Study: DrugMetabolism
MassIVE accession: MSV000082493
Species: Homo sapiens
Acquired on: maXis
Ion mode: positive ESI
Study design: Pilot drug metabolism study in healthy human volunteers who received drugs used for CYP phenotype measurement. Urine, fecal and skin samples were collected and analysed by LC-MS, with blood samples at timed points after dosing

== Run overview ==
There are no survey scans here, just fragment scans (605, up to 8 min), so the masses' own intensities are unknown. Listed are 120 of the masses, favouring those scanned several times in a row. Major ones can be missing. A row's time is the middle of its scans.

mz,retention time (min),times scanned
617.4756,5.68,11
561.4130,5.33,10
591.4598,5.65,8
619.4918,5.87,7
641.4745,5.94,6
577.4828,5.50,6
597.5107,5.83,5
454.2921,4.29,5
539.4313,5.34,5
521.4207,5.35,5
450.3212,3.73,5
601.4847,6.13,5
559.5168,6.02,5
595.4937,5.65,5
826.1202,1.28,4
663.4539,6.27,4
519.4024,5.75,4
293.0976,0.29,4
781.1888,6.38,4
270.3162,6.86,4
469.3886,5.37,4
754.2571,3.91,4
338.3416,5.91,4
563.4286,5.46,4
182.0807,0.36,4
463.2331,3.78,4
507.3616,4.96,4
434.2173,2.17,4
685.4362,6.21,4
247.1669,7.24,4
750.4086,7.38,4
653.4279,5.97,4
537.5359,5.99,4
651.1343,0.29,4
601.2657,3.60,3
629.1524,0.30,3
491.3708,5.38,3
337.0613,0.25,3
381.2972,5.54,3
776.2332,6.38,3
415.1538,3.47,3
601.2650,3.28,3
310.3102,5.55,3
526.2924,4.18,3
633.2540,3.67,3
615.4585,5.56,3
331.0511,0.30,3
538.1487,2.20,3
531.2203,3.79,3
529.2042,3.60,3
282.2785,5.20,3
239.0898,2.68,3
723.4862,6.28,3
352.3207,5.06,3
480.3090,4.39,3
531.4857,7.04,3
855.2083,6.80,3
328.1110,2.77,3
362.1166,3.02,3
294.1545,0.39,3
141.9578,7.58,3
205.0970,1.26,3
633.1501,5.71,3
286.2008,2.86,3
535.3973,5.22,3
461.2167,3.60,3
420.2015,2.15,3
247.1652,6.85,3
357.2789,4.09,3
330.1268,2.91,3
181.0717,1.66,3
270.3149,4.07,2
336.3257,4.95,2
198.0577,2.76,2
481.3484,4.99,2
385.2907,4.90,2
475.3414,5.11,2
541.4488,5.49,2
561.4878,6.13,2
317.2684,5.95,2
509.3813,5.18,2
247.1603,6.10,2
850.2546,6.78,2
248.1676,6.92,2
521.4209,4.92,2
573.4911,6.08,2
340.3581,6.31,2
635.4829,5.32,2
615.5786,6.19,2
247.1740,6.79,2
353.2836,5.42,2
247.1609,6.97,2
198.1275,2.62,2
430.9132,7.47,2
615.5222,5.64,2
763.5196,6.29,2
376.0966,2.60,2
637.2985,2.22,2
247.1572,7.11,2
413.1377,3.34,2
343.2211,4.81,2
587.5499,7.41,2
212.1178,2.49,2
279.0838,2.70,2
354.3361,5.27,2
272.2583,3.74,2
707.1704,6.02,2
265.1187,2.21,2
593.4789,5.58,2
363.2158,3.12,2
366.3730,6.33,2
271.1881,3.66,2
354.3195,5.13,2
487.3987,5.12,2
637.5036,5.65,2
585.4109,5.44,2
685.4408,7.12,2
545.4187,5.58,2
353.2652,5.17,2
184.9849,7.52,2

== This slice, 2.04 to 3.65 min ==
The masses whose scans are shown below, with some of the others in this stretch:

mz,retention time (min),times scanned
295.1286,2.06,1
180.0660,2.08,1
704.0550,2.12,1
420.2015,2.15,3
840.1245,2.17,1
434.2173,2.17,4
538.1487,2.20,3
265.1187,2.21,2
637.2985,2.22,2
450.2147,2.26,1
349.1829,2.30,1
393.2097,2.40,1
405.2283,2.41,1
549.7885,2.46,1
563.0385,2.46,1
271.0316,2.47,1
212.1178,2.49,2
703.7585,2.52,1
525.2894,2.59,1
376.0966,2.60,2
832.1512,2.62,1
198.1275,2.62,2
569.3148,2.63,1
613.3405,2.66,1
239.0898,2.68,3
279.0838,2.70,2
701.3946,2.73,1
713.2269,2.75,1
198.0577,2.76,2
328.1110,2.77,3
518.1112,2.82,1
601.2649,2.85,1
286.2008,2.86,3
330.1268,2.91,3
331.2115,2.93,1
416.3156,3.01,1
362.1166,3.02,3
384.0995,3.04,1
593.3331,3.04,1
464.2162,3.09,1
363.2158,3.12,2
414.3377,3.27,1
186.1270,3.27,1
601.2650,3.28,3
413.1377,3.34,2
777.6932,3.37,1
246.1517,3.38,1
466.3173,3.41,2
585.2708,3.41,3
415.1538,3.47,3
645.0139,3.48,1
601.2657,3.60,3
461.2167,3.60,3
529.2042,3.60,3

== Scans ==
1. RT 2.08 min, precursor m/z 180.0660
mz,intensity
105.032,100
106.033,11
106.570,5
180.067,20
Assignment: Composition C9H10NO3+; not identified further. This scan alone may not settle the call. (p = 0.98).
Peak formulas, by exact mass: 105.032: C7H5O+ (C2H5NO2 lost)

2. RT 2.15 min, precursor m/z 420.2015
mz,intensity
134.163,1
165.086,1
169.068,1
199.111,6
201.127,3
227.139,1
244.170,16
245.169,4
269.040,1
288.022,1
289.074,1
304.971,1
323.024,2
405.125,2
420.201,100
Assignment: Likely formula C22H29NO7 ([M+H]+, ion C22H30NO7+). This scan alone may not settle the call. (p = 0.74).
Peak formulas, by exact mass: 169.068: C5H13O6+; 199.111: C14H15O+; 201.127: C14H17O+; 244.170: C16H22NO+; 420.201: C22H30NO7+ (precursor)
Possible structures for C22H29NO7 [M+H]+ (probability): O=C(O)C1OC(Oc2ccc3c(c2)C24CCCCC2C(C3)NCC4)C(O)C(O)C1O (35%); O=C(O)C1OC(Oc2ccc3c(c2)C24CCNC(CC2)CC4CC3)C(O)C(O)C1O (9%); something else (56%)

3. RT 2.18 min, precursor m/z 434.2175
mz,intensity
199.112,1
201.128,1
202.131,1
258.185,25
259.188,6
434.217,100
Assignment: Tentatively dextrorphan O-glucuronide, CN1CCC23CCCCC2C1Cc1ccc(OC2OC(C(=O)O)C(O)C(O)C2O)cc13 or a related isomer (C23H31NO7, [M+H]+). (p = 0.68).
Peak formulas, by exact mass: 199.112: C14H15O+; 258.185: C17H24NO+; 434.217: C23H32NO7+ (precursor)

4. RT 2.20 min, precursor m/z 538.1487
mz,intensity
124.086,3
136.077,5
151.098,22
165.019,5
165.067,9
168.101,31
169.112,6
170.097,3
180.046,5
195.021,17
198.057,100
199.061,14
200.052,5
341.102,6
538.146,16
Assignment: Tentative composition C23H28N3O10S+. (p = 0.58).
Peak formulas, by exact mass: 136.077: C8H10NO+; 165.019: C8H5O4+; 165.067: C8H9N2O2+; 168.101: C9H14NO2+; 180.046: C9H10NOS+; 198.057: C9H12NO2S+; 538.146: C23H28N3O10S+ (precursor)

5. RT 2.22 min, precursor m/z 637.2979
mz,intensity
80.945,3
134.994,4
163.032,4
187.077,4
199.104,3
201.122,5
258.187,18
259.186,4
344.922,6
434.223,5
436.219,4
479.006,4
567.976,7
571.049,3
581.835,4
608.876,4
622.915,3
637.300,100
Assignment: Composition C31H45N2O12+; not identified further. This scan alone may not settle the call.

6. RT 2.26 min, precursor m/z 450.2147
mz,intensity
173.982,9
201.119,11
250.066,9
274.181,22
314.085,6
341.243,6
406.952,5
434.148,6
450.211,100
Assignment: Likely formula C23H31NO8 ([M+H]+, ion C23H32NO8+). This scan alone may not settle the call. (p = 0.75).
Peak formulas, by exact mass: 274.181: C17H24NO2+; 314.085: C13H16NO8+; 450.211: C23H32NO8+ (precursor)
Possible structures for C23H31NO8 [M+H]+ (probability): C[N+]1([O-])CCC23CCCCC2C1Cc1ccc(OC2OC(C(=O)O)C(O)C(O)C2O)cc13 (in silico) (8%); CN1CCC23CCCCC2C1C(O)c1ccc(OC2OC(C(=O)O)C(O)C(O)C2O)cc13 (8%); something else (84%)

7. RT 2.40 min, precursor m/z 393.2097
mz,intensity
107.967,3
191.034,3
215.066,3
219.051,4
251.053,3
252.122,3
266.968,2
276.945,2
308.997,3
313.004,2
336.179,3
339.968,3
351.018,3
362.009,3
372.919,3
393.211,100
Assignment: Composition C16H34NaO9+; not identified further. Another ion of the same compound would help confirm this.

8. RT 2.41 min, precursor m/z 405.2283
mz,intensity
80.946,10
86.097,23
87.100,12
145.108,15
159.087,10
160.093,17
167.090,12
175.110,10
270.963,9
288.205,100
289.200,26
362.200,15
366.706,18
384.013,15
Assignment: Low-mass fragments fit 86.097 C5H12N+. Possible markers: 86.097 (leucine or isoleucine immonium). Formula candidates: C24H29N4O2+ 0.16. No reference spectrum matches.

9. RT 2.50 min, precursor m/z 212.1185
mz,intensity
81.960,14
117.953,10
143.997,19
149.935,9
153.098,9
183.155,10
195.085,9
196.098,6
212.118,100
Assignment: Tentative composition C13H14N3+. This scan alone may not settle the call.

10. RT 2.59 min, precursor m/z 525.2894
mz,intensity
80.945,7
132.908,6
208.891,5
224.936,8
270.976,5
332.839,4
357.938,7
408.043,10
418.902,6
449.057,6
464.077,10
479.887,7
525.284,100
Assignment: Composition C22H46NaO12+; not identified further. Another ion of the same compound would help confirm this.

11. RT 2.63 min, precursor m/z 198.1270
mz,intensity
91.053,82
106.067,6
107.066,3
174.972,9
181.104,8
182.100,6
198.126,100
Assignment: Composition C14H16N+; not identified further. This scan alone may not settle the call. (p = 0.98).
Peak formulas, by exact mass: 91.053: C7H7+; 198.126: C14H16N+ (precursor)

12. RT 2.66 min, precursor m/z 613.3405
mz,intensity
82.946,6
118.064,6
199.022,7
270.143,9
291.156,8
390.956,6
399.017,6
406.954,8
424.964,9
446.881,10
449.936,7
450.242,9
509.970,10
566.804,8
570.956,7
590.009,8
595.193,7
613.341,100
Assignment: Tentative composition C26H54NaO14+. Another ion of the same compound would help confirm this.

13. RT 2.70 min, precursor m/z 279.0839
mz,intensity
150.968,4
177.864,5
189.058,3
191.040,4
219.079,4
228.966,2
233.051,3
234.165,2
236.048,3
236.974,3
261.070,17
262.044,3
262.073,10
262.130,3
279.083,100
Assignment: Tentative composition C12H16NaO6+. This scan alone may not settle the call.

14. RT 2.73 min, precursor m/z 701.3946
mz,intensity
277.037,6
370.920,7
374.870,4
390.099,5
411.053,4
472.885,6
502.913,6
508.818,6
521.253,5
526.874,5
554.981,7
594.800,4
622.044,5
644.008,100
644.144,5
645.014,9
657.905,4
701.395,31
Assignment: Tentative composition C30H62NaO16+. Another ion of the same compound would help confirm this. Some main peaks are unassigned, so the spectrum may be mixed.

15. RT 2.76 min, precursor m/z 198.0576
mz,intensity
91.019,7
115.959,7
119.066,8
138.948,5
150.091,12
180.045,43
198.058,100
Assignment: Composition C9H12NO2S+; not identified further. This scan alone may not settle the call.

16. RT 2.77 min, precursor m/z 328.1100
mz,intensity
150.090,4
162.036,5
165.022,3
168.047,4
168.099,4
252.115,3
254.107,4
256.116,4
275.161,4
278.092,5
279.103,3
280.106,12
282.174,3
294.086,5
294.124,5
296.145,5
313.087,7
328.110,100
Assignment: Tentative composition C17H18N3O2S+. This scan alone may not settle the call. (p = 0.73).
Peak formulas, by exact mass: 150.090: C9H12NO+; 162.036: C9H8NS+; 168.047: C8H10NOS+; 256.116: C16H18NS+ (CN2O2 lost); 280.106: C16H14N3O2+ (CH4S lost); 294.124: C17H16N3O2+ (H2S lost); 328.110: C17H18N3O2S+ (precursor)

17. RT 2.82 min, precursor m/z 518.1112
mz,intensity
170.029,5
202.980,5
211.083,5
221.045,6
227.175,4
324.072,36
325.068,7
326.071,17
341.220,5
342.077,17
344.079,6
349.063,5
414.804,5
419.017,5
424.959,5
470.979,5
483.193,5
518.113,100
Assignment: Tentative composition C24H22ClFN3O7+. (p = 0.56).
Peak formulas, by exact mass: 170.029: C3H8NO7+; 518.113: C24H22ClFN3O7+ (precursor)
Possible structures for C24H21ClFN3O7 [M+H]+ (probability): 1-hydroxymidazolam beta-glucuronide, O=C(O)C1OC(OCc2ncc3n2-c2ccc(Cl)cc2C(c2ccccc2F)=NC3)C(O)C(O)C1O (39%); 4-hydroxymidazolam beta-glucuronide, Cc1ncc2n1-c1ccc(Cl)cc1C(c1ccccc1F)=NC2OC1OC(C(=O)O)C(O)C(O)C1O (7%); O=C(O)C1OC(OCc2cnc3n2-c2ccc(Cl)cc2C(c2ccccc2F)=NC3)C(O)C(O)C1O (4%); something else (50%)

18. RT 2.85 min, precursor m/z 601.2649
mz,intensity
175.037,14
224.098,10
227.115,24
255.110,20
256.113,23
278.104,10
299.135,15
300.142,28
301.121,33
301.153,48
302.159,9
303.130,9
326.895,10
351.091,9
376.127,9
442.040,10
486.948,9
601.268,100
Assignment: Likely formula C33H36N4O7 ([M+H]+, ion C33H37N4O7+). This scan alone may not settle the call. (p = 0.89).
Peak formulas, by exact mass: 300.142: C14H22NO6+; 301.121: C21H17O2+; 301.153: C17H21N2O3+; 351.091: C14H15N4O7+; 376.127: C21H18N3O4+; 601.268: C33H37N4O7+ (precursor)

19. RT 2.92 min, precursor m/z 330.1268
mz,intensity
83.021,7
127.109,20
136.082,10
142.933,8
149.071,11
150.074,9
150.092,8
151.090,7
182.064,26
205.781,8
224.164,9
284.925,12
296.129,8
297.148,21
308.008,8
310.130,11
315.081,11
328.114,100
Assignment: Tentative composition C17H20N3O2S+.

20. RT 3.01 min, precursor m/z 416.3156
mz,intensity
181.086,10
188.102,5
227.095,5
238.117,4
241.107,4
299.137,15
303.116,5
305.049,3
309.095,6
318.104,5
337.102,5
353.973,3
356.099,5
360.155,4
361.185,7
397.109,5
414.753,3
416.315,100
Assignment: Tentative composition C26H42NO3+. This scan alone may not settle the call.

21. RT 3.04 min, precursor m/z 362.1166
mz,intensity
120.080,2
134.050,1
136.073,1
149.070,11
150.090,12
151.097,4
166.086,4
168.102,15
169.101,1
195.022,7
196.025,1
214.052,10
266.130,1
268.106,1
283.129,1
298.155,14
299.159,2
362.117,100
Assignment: [M+H]+ of C17H19N3O4S. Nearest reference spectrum Omeprazole sulfone, COc1ccc2[nH]c(S(=O)(=O)Cc3ncc(C)c(OC)c3C)nc2c1; the fit is partial, so an isomer is as likely.
Peak formulas, by exact mass: 120.080: C8H10N+; 149.070: C8H9N2O+; 150.090: C9H12NO+; 166.086: C9H12NO2+; 168.102: C9H14NO2+; 169.101: C13H13+; 214.052: C9H12NO3S+; 298.155: C17H20N3O2+ (O2S lost); 362.117: C17H20N3O4S+ (precursor)

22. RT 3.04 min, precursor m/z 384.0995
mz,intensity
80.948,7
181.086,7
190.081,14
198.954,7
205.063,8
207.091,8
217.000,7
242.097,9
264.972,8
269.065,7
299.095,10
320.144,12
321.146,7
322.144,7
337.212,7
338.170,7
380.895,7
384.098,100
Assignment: Appears at about the same time as scan 21, and together they fit one molecule, C17H19N3O4S, as [M+H]+ there and [M+Na]+ here. [M+Na]+ of C17H19N3O4S; best candidate, uncertain: Omeprazole sulfone, COc1ccc2nc(S(=O)(=O)Cc3ncc(C)c(OC)c3C)[nH]c2c1. Another ion of the same compound would help confirm this. (p = 0.54).
Peak formulas, by exact mass: 181.086: C10H13O3+; 384.098: C17H19N3NaO4S+ (precursor)

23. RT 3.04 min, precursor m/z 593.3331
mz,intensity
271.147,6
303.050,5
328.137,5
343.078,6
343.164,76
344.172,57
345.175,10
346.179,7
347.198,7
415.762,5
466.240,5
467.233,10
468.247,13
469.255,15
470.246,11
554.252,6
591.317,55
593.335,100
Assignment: Tentative composition C33H45N4O6+. (p = 0.56).
Peak formulas, by exact mass: 271.147: C21H19+; 466.240: C31H32NO3+; 467.233: C30H31N2O3+; 469.255: C28H37O6+; 593.335: C33H45N4O6+ (precursor)
Possible structures for C33H44N4O6 [M+H]+ (probability): Urobilinogen, CCC1=C(C)C(Cc2[nH]c(Cc3[nH]c(CC4NC(=O)C(C)=C4CC)c(C)c3CCC(=O)O)c(CCC(=O)O)c2C)NC1=O (46%); something else (54%)

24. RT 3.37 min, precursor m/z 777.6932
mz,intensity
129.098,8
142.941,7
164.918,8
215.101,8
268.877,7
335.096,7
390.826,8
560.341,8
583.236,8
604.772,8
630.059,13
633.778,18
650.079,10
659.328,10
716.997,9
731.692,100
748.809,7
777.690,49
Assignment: Tentative composition C47H94NaO6+. This scan alone may not settle the call. (p = 0.89).
Peak formulas, by exact mass: 731.692: C46H92NaO4+ (CH2O2 lost); 777.690: C47H94NaO6+ (precursor)

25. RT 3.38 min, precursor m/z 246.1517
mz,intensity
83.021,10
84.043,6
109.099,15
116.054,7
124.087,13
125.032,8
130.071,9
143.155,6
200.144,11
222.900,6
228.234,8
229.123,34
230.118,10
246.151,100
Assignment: [M+H]+ of C12H23NO2S; best candidate, uncertain: 2-octyl-1,3-thiazolidine-4-carboxylic acid, CCCCCCCCC1NC(C(=O)O)CS1. This scan alone may not settle the call. (p = 0.64).
Peak formulas, by exact mass: 84.043: C4H6NO+; 116.054: C5H10NS+; 200.144: C11H22NS+ (CH2O2 lost); 229.123: C12H21O2S+ (NH3 lost); 230.118: C11H20NO2S+ (CH4 lost); 246.151: C12H24NO2S+ (precursor)
Possible structures for C12H23NO2S [M+H]+ (probability): 2-octyl-1,3-thiazolidine-4-carboxylic acid, CCCCCCCCC1NC(C(=O)O)CS1 (64%); something else (36%)

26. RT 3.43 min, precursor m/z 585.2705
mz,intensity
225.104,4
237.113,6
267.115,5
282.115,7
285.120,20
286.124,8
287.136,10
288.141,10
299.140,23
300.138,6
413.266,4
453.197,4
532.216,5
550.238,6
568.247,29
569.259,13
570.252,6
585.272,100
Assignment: Tentative composition C33H37N4O6+. (p = 0.66). Class: Tetrapyrroles and derivatives.
Peak formulas, by exact mass: 267.115: C21H15+; 288.141: C13H22NO6+; 300.138: C21H18NO+; 532.216: C33H30N3O4+ (2 H2O + NH3 lost); 568.247: C33H34N3O6+ (NH3 lost); 585.272: C33H37N4O6+ (precursor)
Possible structures for C33H36N4O6 [M+H]+ (probability): C=CC1=C(C)C(=O)NC1=Cc1[nH]c(Cc2[nH]c(C=C3NC(=O)C(C)=C3C=C)c(C)c2CCC(=O)O)c(CCC(=O)O)c1C (7%); C=Cc1c(O)[nH]c(=Cc2[nH]c(Cc3[nH]c(C=c4[nH]c(O)c(C=C)c4=C)c(C)c3CCC(=O)O)c(CCC(=O)O)c2C)c1=C (5%); C=C=c1c(C)c(O)[nH]c1=Cc1[nH]c(Cc2[nH]c(C=c3[nH]c(O)c(C)c3=C=C)c(C)c2CCC(=O)O)c(CCC(=O)O)c1C (3%); something else (85%)

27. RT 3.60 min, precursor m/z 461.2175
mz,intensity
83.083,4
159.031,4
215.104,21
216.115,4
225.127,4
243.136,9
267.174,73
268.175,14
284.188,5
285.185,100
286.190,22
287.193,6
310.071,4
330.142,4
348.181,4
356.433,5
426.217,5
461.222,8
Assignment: Likely formula C25H32O8 ([M+H]+, ion C25H33O8+). (p = 0.83).
Peak formulas, by exact mass: 215.104: C14H15O2+; 225.127: C16H17O+; 243.136: C16H19O2+; 267.174: C19H23O+; 285.185: C19H25O2+

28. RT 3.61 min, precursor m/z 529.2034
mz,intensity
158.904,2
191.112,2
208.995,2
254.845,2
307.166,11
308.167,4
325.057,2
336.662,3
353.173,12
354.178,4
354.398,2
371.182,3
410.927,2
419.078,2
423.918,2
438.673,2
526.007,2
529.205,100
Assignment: Tentative composition C26H34NaO10+.

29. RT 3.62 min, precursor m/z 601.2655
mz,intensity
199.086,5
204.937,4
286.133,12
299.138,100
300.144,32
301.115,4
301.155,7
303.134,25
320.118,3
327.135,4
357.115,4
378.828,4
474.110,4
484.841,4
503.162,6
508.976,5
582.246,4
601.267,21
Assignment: Tentative composition C33H37N4O7+. (p = 0.53). Class: Tetrapyrroles and derivatives.
Peak formulas, by exact mass: 199.086: C12H11N2O+; 286.133: C19H16N3+; 601.267: C33H37N4O7+ (precursor)

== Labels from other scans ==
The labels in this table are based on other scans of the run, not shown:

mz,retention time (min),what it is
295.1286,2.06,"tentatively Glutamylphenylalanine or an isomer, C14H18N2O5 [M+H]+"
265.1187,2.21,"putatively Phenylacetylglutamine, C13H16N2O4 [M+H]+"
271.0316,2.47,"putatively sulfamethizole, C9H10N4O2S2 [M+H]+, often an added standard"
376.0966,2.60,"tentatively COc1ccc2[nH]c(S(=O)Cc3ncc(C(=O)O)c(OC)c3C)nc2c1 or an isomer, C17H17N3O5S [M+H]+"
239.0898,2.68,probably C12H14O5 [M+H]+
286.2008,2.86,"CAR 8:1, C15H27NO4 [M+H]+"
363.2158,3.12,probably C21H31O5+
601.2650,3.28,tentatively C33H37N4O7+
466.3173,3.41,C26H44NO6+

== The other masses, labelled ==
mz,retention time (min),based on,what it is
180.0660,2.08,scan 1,probably C9H10NO3+
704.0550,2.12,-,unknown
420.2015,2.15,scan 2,probably C22H29NO7 [M+H]+
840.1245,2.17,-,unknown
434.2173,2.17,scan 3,"tentatively dextrorphan O-glucuronide or an isomer, C23H31NO7 [M+H]+"
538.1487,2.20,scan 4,tentatively C23H28N3O10S+
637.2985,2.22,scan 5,probably C31H45N2O12+
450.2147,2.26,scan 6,probably C23H31NO8 [M+H]+
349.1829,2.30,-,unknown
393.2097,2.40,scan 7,probably C16H34NaO9+
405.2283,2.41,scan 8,unknown
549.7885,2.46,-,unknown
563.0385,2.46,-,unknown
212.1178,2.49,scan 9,tentatively C13H14N3+
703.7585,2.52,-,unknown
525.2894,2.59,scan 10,probably C22H46NaO12+
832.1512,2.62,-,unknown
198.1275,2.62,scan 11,probably C14H16N+
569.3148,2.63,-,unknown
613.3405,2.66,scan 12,tentatively C26H54NaO14+
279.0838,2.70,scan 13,tentatively C12H16NaO6+
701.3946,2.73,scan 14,tentatively C30H62NaO16+ (the spectrum may be mixed)
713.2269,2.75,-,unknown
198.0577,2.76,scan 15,probably C9H12NO2S+
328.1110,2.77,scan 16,tentatively C17H18N3O2S+
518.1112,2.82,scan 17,tentatively C24H22ClFN3O7+
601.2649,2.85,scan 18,probably C33H36N4O7 [M+H]+
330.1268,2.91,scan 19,tentatively C17H20N3O2S+
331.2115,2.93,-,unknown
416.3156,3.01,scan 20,tentatively C26H42NO3+
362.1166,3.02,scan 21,"tentatively Omeprazole sulfone or an isomer, C17H19N3O4S [M+H]+"
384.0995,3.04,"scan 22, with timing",probably [M+Na]+ of the molecule that gives 362.1166 (tentatively Omeprazole sulfone or an isomer)
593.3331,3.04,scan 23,tentatively C33H45N4O6+
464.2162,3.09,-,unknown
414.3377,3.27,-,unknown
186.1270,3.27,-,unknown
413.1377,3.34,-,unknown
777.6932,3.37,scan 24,tentatively C47H94NaO6+
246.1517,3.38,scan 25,"tentatively 2-octyl-1,3-thiazolidine-4-carboxylic acid, C12H23NO2S [M+H]+"
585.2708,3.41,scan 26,tentatively C33H37N4O6+
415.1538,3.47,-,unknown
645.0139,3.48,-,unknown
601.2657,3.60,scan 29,tentatively C33H37N4O7+
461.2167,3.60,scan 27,probably C25H32O8 [M+H]+
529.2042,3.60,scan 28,tentatively C26H34NaO10+

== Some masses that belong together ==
- At 3.02 min, 2 masses probably come from one molecule, tentatively Omeprazole sulfone or an isomer (C17H19N3O4S): 362.1166 [M+H]+ and 384.0995 [M+Na]+.